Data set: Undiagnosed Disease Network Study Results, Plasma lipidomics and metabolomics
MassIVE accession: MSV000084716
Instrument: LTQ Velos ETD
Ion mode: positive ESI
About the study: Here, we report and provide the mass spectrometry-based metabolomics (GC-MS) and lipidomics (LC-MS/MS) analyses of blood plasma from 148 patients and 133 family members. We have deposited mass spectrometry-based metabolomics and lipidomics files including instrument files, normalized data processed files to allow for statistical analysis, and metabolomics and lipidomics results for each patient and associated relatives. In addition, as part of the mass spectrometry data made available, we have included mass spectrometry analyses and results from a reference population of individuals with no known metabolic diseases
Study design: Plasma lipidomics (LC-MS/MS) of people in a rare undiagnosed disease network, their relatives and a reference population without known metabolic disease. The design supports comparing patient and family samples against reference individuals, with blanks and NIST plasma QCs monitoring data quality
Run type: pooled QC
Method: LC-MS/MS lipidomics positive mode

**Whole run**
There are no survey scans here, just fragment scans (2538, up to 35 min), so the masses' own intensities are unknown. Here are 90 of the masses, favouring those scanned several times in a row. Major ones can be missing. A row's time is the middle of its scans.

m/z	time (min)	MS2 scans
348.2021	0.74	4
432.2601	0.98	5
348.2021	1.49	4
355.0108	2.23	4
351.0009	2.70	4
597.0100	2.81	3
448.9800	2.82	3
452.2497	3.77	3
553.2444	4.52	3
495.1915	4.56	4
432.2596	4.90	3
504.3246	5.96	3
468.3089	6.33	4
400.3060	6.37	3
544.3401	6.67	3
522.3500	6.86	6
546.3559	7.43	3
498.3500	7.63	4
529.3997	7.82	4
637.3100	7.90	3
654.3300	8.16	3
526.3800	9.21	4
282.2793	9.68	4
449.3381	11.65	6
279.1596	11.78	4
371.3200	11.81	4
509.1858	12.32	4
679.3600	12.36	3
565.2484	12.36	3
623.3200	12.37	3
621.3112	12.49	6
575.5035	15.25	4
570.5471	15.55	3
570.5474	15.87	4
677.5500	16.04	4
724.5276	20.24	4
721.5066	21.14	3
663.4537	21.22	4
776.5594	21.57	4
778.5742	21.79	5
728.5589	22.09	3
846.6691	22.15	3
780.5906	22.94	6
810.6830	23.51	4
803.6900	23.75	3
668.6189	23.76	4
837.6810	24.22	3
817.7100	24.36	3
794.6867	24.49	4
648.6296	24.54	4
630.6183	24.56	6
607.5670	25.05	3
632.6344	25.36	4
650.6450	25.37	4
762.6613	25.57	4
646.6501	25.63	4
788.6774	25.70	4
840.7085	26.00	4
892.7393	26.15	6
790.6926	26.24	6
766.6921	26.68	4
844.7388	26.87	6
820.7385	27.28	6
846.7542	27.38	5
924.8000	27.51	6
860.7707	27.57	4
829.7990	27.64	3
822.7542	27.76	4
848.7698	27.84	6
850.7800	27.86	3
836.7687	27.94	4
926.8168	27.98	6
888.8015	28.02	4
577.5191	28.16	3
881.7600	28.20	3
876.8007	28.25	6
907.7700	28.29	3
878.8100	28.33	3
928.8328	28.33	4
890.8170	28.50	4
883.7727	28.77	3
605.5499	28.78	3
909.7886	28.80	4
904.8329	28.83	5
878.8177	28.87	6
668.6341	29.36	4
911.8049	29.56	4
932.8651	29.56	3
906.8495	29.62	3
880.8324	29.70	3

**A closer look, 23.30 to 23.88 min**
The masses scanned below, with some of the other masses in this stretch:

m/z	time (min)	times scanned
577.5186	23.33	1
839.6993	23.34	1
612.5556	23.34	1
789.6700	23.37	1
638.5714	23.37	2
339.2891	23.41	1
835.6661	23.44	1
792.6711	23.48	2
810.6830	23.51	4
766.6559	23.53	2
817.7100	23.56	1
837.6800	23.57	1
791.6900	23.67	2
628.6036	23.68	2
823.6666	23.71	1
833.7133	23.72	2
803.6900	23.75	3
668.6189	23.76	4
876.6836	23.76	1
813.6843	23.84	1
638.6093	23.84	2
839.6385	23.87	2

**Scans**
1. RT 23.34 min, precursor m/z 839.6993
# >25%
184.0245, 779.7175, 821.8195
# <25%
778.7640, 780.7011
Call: Ion formula probably C49H96N2O6P+. This scan alone may not settle the call.

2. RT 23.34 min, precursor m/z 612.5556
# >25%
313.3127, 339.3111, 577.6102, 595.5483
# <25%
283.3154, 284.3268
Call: The ion is C37H74NO5+. This scan alone may not settle the call.

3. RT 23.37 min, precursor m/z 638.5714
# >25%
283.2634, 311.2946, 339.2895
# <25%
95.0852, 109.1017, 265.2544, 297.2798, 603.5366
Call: Fragments are those of a diacylglycerol. Mass fits DG 18:1_18:1, C39H72O5, as [M+NH4]+. Chain lengths come from the fragments; sn-positions and double-bond positions are open.

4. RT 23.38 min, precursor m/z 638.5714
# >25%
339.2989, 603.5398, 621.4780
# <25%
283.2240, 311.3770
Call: Ion formula probably C39H76NO5+. Much of the strong signal is not assigned to this ion.

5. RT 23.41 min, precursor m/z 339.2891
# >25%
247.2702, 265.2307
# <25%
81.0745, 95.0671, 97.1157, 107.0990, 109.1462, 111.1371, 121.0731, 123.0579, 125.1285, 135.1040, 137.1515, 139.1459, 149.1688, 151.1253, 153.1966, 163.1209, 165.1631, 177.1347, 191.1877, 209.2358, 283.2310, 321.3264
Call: Ion formula probably C21H39O3+. This scan alone may not settle the call.

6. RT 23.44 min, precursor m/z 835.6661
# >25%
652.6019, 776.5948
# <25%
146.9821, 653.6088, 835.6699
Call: Lipid SM 42:2;O2 (C47H93N2O6P, [M+Na]+); chains and positions are not fixed.

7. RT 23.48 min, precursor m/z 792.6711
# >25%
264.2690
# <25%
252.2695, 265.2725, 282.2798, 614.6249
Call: Likely the lipid HexCer 42:2;O2 (C48H91NO8, [M+H-H2O]+).

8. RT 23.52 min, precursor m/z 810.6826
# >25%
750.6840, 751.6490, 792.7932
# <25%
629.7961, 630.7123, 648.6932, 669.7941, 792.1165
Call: The ion is C48H92NO8+. This scan alone may not settle the call.

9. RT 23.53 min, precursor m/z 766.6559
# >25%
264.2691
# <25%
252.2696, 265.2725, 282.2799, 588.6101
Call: Ion C46H88NO7+, likely [M+H-H2O]+ of C46H89NO8; structure open. Likely class: Sphingolipids.

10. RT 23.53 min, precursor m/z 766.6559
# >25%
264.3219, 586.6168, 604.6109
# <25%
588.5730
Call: The ion is C46H88NO7+. This scan alone may not settle the call.

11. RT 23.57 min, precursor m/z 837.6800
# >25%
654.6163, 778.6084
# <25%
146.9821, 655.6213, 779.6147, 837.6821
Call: Neutral losses: C3H9N to 778.6084. Likely the lipid SM 42:1;O2 (C47H95N2O6P, [M+Na]+).

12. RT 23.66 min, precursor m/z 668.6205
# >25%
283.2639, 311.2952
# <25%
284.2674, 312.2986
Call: Fragment formulas: 311.2952 C20H39O2+, 283.2639 C18H35O2+. Ion formula probably C41H82NO5+.

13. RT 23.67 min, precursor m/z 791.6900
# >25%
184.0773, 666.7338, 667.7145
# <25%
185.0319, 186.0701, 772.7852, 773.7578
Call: Ion formula probably C45H94N2O6P+. What was isolated is the M+2 isotope of that ion.

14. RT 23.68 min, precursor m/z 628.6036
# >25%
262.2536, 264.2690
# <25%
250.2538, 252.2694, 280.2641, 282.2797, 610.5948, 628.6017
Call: Level 3: Cer 42:3;O2 | C42H79NO3 | [M+H-H2O]+. Only the total of carbons and double bonds is known.

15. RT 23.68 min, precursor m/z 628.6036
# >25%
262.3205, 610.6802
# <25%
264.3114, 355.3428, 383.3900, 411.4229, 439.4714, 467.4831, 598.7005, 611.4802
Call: The ion is C42H78NO2+. This scan alone may not settle the call. Much of the strong signal is not assigned to this ion.

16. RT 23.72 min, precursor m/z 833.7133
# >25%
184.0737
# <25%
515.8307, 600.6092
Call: Ion C47H98N2O7P+, likely [M+H]+ of C47H97N2O7P; structure open. This scan alone may not settle the call.

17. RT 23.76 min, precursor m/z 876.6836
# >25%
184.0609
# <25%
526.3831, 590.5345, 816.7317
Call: A weak lead: PC O-44:6, C52H94NO7P, [M+H]+. This scan alone may not settle the call.

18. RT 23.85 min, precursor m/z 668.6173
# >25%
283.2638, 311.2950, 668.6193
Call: Ion formula probably C41H82NO5+.

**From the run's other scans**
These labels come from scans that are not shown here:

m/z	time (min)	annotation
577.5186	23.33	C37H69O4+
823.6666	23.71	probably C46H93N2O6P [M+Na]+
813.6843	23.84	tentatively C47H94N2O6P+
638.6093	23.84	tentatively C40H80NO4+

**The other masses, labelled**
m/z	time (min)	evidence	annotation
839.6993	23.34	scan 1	tentatively C49H96N2O6P+
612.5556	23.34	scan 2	probably C37H74NO5+
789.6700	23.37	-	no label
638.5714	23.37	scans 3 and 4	DG 18:1_18:1, C39H72O5 [M+NH4]+
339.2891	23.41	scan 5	tentatively C21H39O3+
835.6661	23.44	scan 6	SM 42:2;O2, C47H93N2O6P [M+Na]+
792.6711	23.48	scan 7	likely HexCer 42:2;O2, C48H91NO8 [M+H-H2O]+
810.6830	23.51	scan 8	probably C48H92NO8+
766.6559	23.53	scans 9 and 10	probably C46H89NO8 [M+H-H2O]+
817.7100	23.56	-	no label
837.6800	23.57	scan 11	likely SM 42:1;O2, C47H95N2O6P [M+Na]+
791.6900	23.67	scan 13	perhaps an isotope peak of C45H94N2O6P+
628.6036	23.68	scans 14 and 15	Cer 42:3;O2, C42H79NO3 [M+H-H2O]+
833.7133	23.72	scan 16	probably C47H97N2O7P [M+H]+
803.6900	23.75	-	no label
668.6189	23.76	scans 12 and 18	tentatively C41H82NO5+
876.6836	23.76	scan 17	tentatively PC O-44:6, C52H94NO7P [M+H]+
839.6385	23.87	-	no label